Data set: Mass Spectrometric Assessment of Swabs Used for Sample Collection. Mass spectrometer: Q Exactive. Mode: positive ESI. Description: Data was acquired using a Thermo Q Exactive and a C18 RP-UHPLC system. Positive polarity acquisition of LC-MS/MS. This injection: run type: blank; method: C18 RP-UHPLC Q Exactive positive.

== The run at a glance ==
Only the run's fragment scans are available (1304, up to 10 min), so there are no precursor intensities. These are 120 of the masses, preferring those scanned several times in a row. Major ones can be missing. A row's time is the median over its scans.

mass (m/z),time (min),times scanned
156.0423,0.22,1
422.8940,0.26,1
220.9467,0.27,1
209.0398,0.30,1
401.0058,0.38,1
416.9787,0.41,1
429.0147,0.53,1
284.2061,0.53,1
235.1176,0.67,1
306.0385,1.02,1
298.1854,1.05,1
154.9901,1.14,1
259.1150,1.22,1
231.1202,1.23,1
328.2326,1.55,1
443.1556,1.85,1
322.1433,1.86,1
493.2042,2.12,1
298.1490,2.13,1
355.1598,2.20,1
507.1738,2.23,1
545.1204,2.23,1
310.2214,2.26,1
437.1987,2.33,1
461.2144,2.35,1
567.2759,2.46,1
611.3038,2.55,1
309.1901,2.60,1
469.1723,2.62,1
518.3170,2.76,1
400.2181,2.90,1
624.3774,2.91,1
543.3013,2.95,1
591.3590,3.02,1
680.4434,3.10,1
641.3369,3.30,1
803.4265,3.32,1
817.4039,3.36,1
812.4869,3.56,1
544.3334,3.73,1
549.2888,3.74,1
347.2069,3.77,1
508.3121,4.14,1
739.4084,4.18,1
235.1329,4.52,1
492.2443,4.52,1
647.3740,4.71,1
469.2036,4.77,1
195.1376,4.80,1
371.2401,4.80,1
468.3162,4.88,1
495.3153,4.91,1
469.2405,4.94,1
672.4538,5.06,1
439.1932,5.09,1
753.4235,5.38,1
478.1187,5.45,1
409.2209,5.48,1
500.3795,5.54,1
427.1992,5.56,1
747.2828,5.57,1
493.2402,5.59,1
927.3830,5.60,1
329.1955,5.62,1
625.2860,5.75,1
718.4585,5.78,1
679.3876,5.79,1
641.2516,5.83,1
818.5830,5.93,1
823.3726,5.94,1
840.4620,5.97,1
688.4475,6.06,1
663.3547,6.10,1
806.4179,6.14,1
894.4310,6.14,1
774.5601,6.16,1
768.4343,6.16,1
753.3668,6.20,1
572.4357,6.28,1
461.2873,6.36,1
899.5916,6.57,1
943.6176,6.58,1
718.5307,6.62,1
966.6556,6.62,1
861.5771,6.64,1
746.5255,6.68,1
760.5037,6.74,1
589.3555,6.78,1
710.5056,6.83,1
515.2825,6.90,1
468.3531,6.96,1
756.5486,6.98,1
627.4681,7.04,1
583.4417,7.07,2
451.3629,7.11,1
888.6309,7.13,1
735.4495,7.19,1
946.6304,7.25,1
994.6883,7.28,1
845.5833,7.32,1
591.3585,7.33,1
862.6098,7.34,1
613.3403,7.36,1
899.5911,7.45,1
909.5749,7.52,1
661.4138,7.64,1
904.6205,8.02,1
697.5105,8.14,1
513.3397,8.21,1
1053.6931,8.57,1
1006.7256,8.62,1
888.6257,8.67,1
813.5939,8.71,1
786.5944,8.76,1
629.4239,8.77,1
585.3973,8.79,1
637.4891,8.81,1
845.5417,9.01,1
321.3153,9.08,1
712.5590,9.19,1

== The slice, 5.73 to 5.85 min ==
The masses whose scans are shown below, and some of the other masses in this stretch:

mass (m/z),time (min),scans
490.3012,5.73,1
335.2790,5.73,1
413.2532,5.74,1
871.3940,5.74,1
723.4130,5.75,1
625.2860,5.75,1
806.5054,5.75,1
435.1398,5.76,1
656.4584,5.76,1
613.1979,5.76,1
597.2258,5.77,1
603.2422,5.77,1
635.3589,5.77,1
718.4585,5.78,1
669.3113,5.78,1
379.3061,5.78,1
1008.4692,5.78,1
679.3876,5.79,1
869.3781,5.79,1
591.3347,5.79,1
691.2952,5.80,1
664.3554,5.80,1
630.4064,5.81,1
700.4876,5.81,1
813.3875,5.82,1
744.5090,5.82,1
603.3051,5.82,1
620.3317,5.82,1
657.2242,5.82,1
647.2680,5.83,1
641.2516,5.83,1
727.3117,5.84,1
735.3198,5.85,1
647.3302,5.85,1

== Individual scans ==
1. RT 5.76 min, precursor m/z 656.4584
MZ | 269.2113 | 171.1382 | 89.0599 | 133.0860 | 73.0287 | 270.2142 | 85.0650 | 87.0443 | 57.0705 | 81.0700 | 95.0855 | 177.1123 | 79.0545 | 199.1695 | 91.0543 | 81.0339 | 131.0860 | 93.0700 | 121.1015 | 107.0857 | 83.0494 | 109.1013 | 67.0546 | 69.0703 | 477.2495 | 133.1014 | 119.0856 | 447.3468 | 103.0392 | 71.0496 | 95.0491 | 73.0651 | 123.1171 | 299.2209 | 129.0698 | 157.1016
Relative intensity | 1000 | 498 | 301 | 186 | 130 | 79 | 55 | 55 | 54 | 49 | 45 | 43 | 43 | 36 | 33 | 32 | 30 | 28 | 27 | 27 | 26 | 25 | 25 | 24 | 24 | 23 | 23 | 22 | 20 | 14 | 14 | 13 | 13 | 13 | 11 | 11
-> C32H66NO12+; most likely C32H62O12 as [M+NH4]+. No structure assigned.
Peak formulas, by exact mass:
269.2113 C16H29O3+
171.1382 C10H19O2+
95.0855 C7H11+
89.0599 C4H9O2+
87.0443 C4H7O2+
85.0650 C5H9O+
81.0700 C6H9+
79.0545 C6H7+
73.0287 C3H5O2+
57.0705 C4H9+

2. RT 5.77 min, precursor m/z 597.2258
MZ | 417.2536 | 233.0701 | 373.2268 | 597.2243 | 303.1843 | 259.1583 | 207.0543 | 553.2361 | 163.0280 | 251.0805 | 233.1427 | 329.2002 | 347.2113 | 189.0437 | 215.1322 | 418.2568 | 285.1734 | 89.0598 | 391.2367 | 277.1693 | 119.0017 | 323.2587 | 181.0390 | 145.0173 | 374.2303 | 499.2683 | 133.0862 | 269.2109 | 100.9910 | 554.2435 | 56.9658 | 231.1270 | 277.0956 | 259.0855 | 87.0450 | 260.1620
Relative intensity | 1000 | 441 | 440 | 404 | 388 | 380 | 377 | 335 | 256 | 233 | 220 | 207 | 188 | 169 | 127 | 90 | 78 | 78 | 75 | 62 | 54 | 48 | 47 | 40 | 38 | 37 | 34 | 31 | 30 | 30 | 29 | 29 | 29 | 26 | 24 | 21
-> Losses from the precursor: CO2 to 553.2361. By mass alone: 89.0598 C4H9O2+.

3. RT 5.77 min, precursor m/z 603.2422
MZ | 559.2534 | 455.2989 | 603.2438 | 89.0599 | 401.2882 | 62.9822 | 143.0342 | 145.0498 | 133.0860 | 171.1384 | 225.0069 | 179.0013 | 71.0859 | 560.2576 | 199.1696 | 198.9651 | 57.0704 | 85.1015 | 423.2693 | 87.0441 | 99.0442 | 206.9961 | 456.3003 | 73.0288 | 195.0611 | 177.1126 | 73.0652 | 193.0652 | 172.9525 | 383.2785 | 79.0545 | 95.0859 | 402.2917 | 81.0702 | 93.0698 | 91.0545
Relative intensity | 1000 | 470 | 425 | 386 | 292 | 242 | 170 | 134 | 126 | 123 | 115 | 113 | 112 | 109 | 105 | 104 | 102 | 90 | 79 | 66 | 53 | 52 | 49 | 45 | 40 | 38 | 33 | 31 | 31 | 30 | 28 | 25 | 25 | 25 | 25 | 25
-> Losses from the precursor: CO2 to 559.2534. By mass alone: 171.1384 C10H19O2+, 145.0498 C6H9O4+, 143.0342 C6H7O4+, 99.0442 C5H7O2+, 89.0599 C4H9O2+, 87.0441 C4H7O2+, 85.1015 C6H13+, 71.0859 C5H11+, 57.0704 C4H9+.

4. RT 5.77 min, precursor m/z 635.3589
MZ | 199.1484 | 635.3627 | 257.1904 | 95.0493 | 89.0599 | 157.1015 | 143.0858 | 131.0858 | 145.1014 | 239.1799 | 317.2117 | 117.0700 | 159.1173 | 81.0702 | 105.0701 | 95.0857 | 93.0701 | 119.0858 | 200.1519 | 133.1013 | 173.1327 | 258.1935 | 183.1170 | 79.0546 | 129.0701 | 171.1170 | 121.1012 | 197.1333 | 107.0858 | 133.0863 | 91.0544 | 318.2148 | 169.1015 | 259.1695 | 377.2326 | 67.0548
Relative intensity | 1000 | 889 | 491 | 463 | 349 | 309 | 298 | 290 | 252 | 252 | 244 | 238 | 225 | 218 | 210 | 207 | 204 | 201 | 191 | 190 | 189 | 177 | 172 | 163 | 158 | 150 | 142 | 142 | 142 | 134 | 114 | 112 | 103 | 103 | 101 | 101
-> C29H56NaO13+; most likely C29H56O13 as [M+Na]+. No structure assigned. Another ion of the same compound would help confirm this.
Peak formulas, by exact mass:
635.3627 C29H56NaO13+ (precursor)
317.2117 C20H29O3+
259.1695 C17H23O2+
257.1904 C18H25O+
239.1799 C18H23+
199.1484 C15H19+
197.1333 C15H17+
183.1170 C14H15+
173.1327 C13H17+
171.1170 C13H15+
169.1015 C13H13+
159.1173 C12H15+
157.1015 C12H13+
145.1014 C11H13+
143.0858 C11H11+
131.0858 C10H11+
129.0701 C10H9+
121.1012 C9H13+
119.0858 C9H11+
117.0700 C9H9+
107.0858 C8H11+
105.0701 C8H9+
95.0857 C7H11+
95.0493 C6H7O+
93.0701 C7H9+
91.0544 C7H7+
89.0599 C4H9O2+
81.0702 C6H9+
79.0546 C6H7+
67.0548 C5H7+

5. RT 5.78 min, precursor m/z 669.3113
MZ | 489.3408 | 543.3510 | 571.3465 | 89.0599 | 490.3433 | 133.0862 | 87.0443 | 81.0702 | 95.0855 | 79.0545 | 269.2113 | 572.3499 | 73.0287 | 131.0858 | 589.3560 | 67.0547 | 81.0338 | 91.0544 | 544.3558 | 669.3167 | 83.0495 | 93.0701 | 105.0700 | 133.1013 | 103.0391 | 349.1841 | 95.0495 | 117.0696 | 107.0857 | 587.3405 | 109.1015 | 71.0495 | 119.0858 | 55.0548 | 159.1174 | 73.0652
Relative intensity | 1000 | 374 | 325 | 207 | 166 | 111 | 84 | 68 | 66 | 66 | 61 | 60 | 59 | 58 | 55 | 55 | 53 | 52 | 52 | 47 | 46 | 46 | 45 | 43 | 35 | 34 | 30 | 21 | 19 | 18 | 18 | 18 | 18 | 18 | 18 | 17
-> C28H54NaO14S+; most likely C28H54O14S as [M+Na]+. No structure assigned. Another ion of the same compound would help confirm this.
Peak formulas, by exact mass:
669.3167 C28H54NaO14S+ (precursor)
589.3560 C28H54NaO11+ (SO3 lost)
571.3465 C28H52NaO10+ (H2O4S lost)
543.3510 C27H52NaO9+
489.3408 C24H50NaO8+
269.2113 C16H29O3+
131.0858 C10H11+
105.0700 C8H9+
95.0855 C7H11+
93.0701 C7H9+
91.0544 C7H7+
89.0599 C4H9O2+
87.0443 C4H7O2+
83.0495 C5H7O+
81.0702 C6H9+
81.0338 C5H5O+
79.0545 C6H7+
73.0287 C3H5O2+
67.0547 C5H7+

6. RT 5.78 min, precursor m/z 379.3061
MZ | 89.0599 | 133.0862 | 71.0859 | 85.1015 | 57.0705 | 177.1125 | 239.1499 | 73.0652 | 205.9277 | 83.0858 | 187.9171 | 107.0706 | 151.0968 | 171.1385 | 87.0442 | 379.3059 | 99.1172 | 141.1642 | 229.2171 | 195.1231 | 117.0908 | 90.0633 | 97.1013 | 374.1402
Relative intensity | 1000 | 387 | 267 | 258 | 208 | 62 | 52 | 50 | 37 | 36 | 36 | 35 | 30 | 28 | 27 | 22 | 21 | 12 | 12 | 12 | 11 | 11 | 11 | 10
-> Tentatively 2-[2-[2-[2-(2-decoxyethoxy)ethoxy]ethoxy]ethoxy]ethanol, CCCCCCCCCCOCCOCCOCCOCCOCCO or a related isomer (C20H42O6, [M+H]+).
Peak formulas, by exact mass:
379.3059 C20H43O6+ (precursor)
239.1499 C10H23O6+
89.0599 C4H9O2+
85.1015 C6H13+
73.0652 C4H9O+
71.0859 C5H11+
57.0705 C4H9+

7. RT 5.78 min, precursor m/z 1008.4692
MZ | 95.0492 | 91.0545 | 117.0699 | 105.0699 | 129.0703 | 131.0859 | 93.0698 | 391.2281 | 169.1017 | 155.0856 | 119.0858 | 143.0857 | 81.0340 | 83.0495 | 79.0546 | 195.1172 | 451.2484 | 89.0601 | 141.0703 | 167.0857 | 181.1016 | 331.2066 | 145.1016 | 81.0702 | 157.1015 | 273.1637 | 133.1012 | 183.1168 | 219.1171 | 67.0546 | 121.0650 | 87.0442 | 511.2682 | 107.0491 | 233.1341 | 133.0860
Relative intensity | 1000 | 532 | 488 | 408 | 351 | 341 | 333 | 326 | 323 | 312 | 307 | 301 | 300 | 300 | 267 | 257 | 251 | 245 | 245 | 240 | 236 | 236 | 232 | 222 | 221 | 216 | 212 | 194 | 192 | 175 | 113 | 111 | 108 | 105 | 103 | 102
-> By mass alone: 169.1017 C13H13+, 157.1015 C12H13+, 155.0856 C12H11+, 145.1016 C11H13+, 143.0857 C11H11+, 141.0703 C11H9+, 131.0859 C10H11+, 129.0703 C10H9+, 121.0650 C8H9O+, 119.0858 C9H11+, 117.0699 C9H9+, 107.0491 C7H7O+, 105.0699 C8H9+, 95.0492 C6H7O+, 93.0698 C7H9+, 91.0545 C7H7+, 89.0601 C4H9O2+, 87.0442 C4H7O2+, 83.0495 C5H7O+, 81.0702 C6H9+, 81.0340 C5H5O+, 79.0546 C6H7+, 67.0546 C5H7+.

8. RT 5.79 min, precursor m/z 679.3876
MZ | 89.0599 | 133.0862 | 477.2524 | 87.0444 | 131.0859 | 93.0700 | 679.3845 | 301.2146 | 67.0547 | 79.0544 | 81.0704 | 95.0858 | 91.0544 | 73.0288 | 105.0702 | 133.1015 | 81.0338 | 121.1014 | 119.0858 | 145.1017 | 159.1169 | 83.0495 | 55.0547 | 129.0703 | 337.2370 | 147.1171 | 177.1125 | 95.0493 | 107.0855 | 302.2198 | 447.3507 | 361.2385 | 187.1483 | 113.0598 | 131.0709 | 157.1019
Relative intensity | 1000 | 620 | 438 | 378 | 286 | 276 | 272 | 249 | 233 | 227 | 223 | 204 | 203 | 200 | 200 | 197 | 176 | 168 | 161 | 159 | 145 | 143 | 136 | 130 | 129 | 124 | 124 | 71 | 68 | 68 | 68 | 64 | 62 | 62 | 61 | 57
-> By mass alone: 159.1169 C12H15+, 157.1019 C12H13+, 147.1171 C11H15+, 145.1017 C11H13+, 131.0859 C10H11+, 131.0709 C6H11O3+, 129.0703 C10H9+, 121.1014 C9H13+, 119.0858 C9H11+, 113.0598 C6H9O2+, 107.0855 C8H11+, 105.0702 C8H9+, 95.0858 C7H11+, 95.0493 C6H7O+, 93.0700 C7H9+, 91.0544 C7H7+, 89.0599 C4H9O2+, 87.0444 C4H7O2+, 83.0495 C5H7O+, 81.0704 C6H9+, 81.0338 C5H5O+, 79.0544 C6H7+, 73.0288 C3H5O2+, 67.0547 C5H7+, 55.0547 C4H7+.

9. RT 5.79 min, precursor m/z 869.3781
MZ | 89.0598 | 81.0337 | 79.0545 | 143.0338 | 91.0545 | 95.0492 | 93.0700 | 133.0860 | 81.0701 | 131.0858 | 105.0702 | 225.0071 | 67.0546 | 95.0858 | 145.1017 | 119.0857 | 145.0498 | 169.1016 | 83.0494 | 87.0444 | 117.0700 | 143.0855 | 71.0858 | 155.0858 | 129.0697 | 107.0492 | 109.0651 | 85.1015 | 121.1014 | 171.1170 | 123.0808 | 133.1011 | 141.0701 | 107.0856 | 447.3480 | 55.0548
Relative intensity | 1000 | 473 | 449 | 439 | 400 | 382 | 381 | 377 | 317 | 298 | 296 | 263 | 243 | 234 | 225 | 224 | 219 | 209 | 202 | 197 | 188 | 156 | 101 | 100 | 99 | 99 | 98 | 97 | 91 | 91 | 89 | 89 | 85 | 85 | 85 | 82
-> By mass alone: 171.1170 C13H15+, 169.1016 C13H13+, 155.0858 C12H11+, 145.1017 C11H13+, 145.0498 C6H9O4+, 143.0855 C11H11+, 141.0701 C11H9+, 131.0858 C10H11+, 129.0697 C10H9+, 123.0808 C8H11O+, 121.1014 C9H13+, 119.0857 C9H11+, 117.0700 C9H9+, 109.0651 C7H9O+, 107.0856 C8H11+, 107.0492 C7H7O+, 105.0702 C8H9+, 95.0858 C7H11+, 95.0492 C6H7O+, 93.0700 C7H9+, 91.0545 C7H7+, 89.0598 C4H9O2+, 87.0444 C4H7O2+, 85.1015 C6H13+, 83.0494 C5H7O+, 81.0701 C6H9+, 81.0337 C5H5O+, 79.0545 C6H7+, 71.0858 C5H11+, 67.0546 C5H7+, 55.0548 C4H7+.

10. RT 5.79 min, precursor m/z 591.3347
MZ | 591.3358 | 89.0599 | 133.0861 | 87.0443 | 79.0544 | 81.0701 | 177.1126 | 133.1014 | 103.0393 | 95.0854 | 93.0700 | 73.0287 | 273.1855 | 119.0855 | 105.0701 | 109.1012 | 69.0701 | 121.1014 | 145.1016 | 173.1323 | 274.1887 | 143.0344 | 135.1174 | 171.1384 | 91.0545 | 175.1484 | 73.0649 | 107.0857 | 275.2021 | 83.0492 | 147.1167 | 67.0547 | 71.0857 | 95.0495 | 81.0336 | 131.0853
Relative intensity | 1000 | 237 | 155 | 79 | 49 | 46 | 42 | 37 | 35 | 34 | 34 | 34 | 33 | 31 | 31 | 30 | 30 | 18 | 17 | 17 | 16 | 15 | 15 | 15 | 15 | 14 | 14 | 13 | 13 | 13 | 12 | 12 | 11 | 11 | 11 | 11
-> C27H52NaO12+; most likely C27H52O12 as [M+Na]+. No structure assigned. Likely class: Carboxylic acids and derivatives. Another ion of the same compound would help confirm this.
Peak formulas, by exact mass:
591.3358 C27H52NaO12+ (precursor)
275.2021 C18H27O2+
273.1855 C18H25O2+
175.1484 C13H19+
173.1323 C13H17+
171.1384 C10H19O2+
147.1167 C11H15+
145.1016 C11H13+
143.0344 C6H7O4+
135.1174 C10H15+
131.0853 C10H11+
121.1014 C9H13+
119.0855 C9H11+
109.1012 C8H13+
107.0857 C8H11+
105.0701 C8H9+
103.0393 C4H7O3+
95.0854 C7H11+
95.0495 C6H7O+
93.0700 C7H9+
91.0545 C7H7+
89.0599 C4H9O2+
87.0443 C4H7O2+
83.0492 C5H7O+
81.0701 C6H9+
81.0336 C5H5O+
79.0544 C6H7+
73.0649 C4H9O+
73.0287 C3H5O2+
71.0857 C5H11+
69.0701 C5H9+
67.0547 C5H7+

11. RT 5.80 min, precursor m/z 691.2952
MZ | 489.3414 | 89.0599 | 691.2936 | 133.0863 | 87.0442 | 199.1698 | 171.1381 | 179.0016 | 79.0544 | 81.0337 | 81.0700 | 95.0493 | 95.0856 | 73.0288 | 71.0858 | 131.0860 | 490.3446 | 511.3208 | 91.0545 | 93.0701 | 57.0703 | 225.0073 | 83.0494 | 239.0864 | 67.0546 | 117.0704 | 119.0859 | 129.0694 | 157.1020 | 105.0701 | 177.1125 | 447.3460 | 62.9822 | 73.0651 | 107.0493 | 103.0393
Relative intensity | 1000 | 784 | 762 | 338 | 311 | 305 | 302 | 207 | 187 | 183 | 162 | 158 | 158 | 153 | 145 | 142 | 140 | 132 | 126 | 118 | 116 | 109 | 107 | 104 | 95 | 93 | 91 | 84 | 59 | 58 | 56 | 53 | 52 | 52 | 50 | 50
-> Elutes with scan 5, and together they fit one molecule, C28H54O14S, as [M+Na]+ there and [M+2Na-H]+ here. From this scan alone: Candidate ion formulas, none certain: C36H51O9S2+, score 0.12. By mass alone: 171.1381 C10H19O2+, 157.1020 C12H13+, 131.0860 C10H11+, 119.0859 C9H11+, 117.0704 C9H9+, 107.0493 C7H7O+, 105.0701 C8H9+, 95.0856 C7H11+, 95.0493 C6H7O+, 93.0701 C7H9+, 91.0545 C7H7+, 89.0599 C4H9O2+, 87.0442 C4H7O2+, 83.0494 C5H7O+, 81.0700 C6H9+, 81.0337 C5H5O+, 79.0544 C6H7+, 73.0651 C4H9O+, 73.0288 C3H5O2+, 71.0858 C5H11+, 67.0546 C5H7+, 57.0703 C4H9+.

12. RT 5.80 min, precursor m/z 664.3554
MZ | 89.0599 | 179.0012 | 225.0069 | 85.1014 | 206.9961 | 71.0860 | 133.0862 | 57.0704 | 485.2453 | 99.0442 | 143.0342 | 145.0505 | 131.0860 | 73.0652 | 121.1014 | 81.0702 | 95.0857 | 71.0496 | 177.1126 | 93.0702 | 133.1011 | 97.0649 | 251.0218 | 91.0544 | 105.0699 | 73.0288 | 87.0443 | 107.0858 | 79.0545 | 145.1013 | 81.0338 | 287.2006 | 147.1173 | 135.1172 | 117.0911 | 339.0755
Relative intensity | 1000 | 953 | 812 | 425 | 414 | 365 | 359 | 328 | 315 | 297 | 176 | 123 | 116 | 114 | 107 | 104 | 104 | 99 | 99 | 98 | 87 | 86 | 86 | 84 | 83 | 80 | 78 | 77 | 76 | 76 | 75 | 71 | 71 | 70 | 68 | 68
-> Appears at about the same time as scan 5, and together they fit one molecule, C28H54O14S, as [M+Na]+ there and [M+NH4]+ here. So this ion is probably C28H58NO14S+.
Peak formulas, by exact mass:
339.0755 C12H19O9S+
287.2006 C19H27O2+
251.0218 C8H11O7S+
225.0069 C6H9O7S+
206.9961 C6H7O6S+
179.0012 C5H7O5S+
147.1173 C11H15+
145.1013 C11H13+
145.0505 C6H9O4+
143.0342 C6H7O4+
135.1172 C10H15+
131.0860 C10H11+
121.1014 C9H13+
117.0911 C6H13O2+
107.0858 C8H11+
105.0699 C8H9+
99.0442 C5H7O2+
97.0649 C6H9O+
95.0857 C7H11+
93.0702 C7H9+
91.0544 C7H7+
89.0599 C4H9O2+
87.0443 C4H7O2+
85.1014 C6H13+
81.0702 C6H9+
81.0338 C5H5O+
79.0545 C6H7+
73.0652 C4H9O+
73.0288 C3H5O2+
71.0860 C5H11+
71.0496 C4H7O+
57.0704 C4H9+

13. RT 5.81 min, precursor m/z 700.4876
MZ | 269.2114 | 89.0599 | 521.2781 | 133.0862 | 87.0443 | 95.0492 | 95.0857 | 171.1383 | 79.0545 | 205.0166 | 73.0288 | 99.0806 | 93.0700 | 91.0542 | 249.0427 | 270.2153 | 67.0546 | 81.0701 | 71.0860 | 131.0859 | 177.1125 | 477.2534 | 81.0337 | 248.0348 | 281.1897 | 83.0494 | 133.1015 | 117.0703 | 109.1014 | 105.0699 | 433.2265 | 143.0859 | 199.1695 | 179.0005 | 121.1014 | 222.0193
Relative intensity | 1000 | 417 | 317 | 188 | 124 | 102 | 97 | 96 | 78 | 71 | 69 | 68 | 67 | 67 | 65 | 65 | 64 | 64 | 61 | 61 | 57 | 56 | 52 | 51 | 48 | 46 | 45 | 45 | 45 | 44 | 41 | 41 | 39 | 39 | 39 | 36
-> By mass alone: 171.1383 C10H19O2+, 131.0859 C10H11+, 99.0806 C6H11O+, 95.0857 C7H11+, 95.0492 C6H7O+, 93.0700 C7H9+, 91.0542 C7H7+, 89.0599 C4H9O2+, 87.0443 C4H7O2+, 81.0701 C6H9+, 81.0337 C5H5O+, 79.0545 C6H7+, 73.0288 C3H5O2+, 71.0860 C5H11+, 67.0546 C5H7+.

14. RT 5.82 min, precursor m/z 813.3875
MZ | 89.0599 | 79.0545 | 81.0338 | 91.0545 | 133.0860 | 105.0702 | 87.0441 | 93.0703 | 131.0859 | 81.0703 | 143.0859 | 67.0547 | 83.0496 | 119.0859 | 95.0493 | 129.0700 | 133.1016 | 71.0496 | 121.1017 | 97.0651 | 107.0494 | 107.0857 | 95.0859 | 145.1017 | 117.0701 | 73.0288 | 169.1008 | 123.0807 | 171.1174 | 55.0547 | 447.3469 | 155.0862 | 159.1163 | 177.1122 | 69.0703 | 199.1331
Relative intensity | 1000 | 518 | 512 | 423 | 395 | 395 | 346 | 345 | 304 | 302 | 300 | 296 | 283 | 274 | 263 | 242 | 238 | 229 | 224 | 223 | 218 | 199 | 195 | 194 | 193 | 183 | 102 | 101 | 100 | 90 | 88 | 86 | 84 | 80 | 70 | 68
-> By mass alone: 171.1174 C13H15+, 169.1008 C13H13+, 155.0862 C12H11+, 145.1017 C11H13+, 143.0859 C11H11+, 131.0859 C10H11+, 129.0700 C10H9+, 123.0807 C8H11O+, 121.1017 C9H13+, 119.0859 C9H11+, 117.0701 C9H9+, 107.0857 C8H11+, 107.0494 C7H7O+, 105.0702 C8H9+, 97.0651 C6H9O+, 95.0859 C7H11+, 95.0493 C6H7O+, 93.0703 C7H9+, 91.0545 C7H7+, 89.0599 C4H9O2+, 87.0441 C4H7O2+, 83.0496 C5H7O+, 81.0703 C6H9+, 81.0338 C5H5O+, 79.0545 C6H7+, 73.0288 C3H5O2+, 71.0496 C4H7O+, 69.0703 C5H9+, 67.0547 C5H7+, 55.0547 C4H7+.

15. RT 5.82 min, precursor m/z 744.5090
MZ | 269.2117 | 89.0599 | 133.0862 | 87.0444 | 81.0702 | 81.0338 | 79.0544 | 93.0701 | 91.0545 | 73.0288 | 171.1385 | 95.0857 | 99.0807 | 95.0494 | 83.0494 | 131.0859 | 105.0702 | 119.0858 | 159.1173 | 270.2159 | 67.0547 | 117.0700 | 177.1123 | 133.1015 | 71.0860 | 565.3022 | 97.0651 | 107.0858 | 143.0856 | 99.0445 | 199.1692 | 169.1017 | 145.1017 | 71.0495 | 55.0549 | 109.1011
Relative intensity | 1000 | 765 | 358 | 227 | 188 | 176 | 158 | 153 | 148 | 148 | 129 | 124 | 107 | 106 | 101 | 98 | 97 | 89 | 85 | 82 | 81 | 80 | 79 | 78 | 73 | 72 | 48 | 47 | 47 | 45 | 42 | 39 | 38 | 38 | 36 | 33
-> Candidate ion formulas, none certain: C36H74NO14+, score 0.16. By mass alone: 171.1385 C10H19O2+, 159.1173 C12H15+, 131.0859 C10H11+, 119.0858 C9H11+, 117.0700 C9H9+, 105.0702 C8H9+, 99.0807 C6H11O+, 95.0857 C7H11+, 95.0494 C6H7O+, 93.0701 C7H9+, 91.0545 C7H7+, 89.0599 C4H9O2+, 87.0444 C4H7O2+, 83.0494 C5H7O+, 81.0702 C6H9+, 81.0338 C5H5O+, 79.0544 C6H7+, 73.0288 C3H5O2+, 71.0860 C5H11+, 67.0547 C5H7+.

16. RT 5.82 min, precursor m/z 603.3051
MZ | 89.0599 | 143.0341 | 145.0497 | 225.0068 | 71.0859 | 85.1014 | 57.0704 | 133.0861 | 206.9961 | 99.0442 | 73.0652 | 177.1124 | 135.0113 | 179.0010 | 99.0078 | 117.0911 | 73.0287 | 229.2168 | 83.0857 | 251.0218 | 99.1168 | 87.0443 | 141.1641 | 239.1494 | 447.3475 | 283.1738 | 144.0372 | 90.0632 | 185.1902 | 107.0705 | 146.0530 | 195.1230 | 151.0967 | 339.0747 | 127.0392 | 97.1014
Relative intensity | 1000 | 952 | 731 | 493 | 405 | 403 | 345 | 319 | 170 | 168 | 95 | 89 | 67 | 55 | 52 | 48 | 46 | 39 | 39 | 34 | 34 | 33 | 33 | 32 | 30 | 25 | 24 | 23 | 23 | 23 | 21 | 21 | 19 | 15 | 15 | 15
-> Best ion formula, uncertain: C26H51O13S+.
Peak formulas, by exact mass:
225.0068 C6H9O7S+
206.9961 C6H7O6S+
179.0010 C5H7O5S+
145.0497 C6H9O4+
143.0341 C6H7O4+
135.0113 C4H7O3S+
117.0911 C6H13O2+
99.0442 C5H7O2+
99.0078 C4H3O3+
89.0599 C4H9O2+
85.1014 C6H13+
73.0652 C4H9O+
73.0287 C3H5O2+
71.0859 C5H11+
57.0704 C4H9+

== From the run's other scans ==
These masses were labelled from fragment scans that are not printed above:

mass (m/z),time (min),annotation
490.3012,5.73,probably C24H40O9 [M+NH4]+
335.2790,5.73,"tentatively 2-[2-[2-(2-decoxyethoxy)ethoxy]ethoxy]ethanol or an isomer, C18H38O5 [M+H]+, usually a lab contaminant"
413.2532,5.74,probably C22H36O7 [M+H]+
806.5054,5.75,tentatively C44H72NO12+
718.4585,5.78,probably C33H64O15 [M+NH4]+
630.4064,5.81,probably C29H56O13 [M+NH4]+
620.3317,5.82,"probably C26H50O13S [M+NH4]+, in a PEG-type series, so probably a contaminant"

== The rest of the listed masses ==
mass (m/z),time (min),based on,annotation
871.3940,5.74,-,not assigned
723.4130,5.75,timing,probably [M+Na]+ of the molecule that gives 718.4585 (C33H64O15)
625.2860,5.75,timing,"probably [M+Na]+ of the molecule that gives 620.3317 (C26H50O13S), in a PEG-type series, so probably a contaminant"
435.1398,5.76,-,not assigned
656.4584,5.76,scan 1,probably C32H62O12 [M+NH4]+
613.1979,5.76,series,"probably a PEG-type polymer or detergent, in a series with steps of C2H4O"
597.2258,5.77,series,"probably a PEG-type polymer or detergent, in a series with steps of C2H4O"
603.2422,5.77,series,"probably a PEG-type polymer or detergent, in a series with steps of C2H4O"
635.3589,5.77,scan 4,probably C29H56O13 [M+Na]+
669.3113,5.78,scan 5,"probably C28H54O14S [M+Na]+, in a PEG-type series, so probably a contaminant"
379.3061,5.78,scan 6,"tentatively 2-[2-[2-[2-(2-decoxyethoxy)ethoxy]ethoxy]ethoxy]ethanol or an isomer, C20H42O6 [M+H]+, usually a lab contaminant"
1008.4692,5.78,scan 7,not assigned
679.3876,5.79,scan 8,not assigned
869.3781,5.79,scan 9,not assigned
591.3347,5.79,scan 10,probably C27H52O12 [M+Na]+
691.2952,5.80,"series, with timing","probably [M+2Na-H]+ of the molecule that gives 669.3113 (C28H54O14S), in a PEG-type series, so probably a contaminant"
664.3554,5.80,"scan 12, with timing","probably [M+NH4]+ of the molecule that gives 669.3113 (C28H54O14S), in a PEG-type series, so probably a contaminant"
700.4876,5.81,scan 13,not assigned
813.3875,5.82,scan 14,not assigned
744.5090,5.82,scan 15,not assigned
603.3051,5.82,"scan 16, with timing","probably [M+H]+ of the molecule that gives 620.3317 (C26H50O13S), in a PEG-type series, so probably a contaminant"
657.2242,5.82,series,"probably a PEG-type polymer or detergent, in a series with steps of C2H4O"
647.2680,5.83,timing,"probably [M+2Na-H]+ of the molecule that gives 620.3317 (C26H50O13S), in a PEG-type series, so probably a contaminant"
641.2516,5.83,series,"probably a PEG-type polymer or detergent, in a series with steps of C2H4O"
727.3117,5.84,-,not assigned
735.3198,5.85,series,"probably a PEG-type polymer or detergent, in a series with steps of C2H4O"
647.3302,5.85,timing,"probably [M+H]+ of the molecule that gives 669.3113 (C28H54O14S), in a PEG-type series, so probably a contaminant"

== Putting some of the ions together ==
- At 5.78 min, 2 masses probably come from one molecule, C33H64O15: 718.4585 [M+NH4]+ and 723.4130 [M+Na]+.
- At 5.78 min, 4 masses probably come from one molecule, C28H54O14S, in a PEG-type series, so probably a contaminant: 669.3113 [M+Na]+, 647.3302 [M+H]+, 664.3554 [M+NH4]+ and 691.2952 [M+2Na-H]+.
- At 5.82 min, 4 masses probably come from one molecule, C26H50O13S, in a PEG-type series, so probably a contaminant: 620.3317 [M+NH4]+, 603.3051 [M+H]+, 625.2860 [M+Na]+ and 647.2680 [M+2Na-H]+.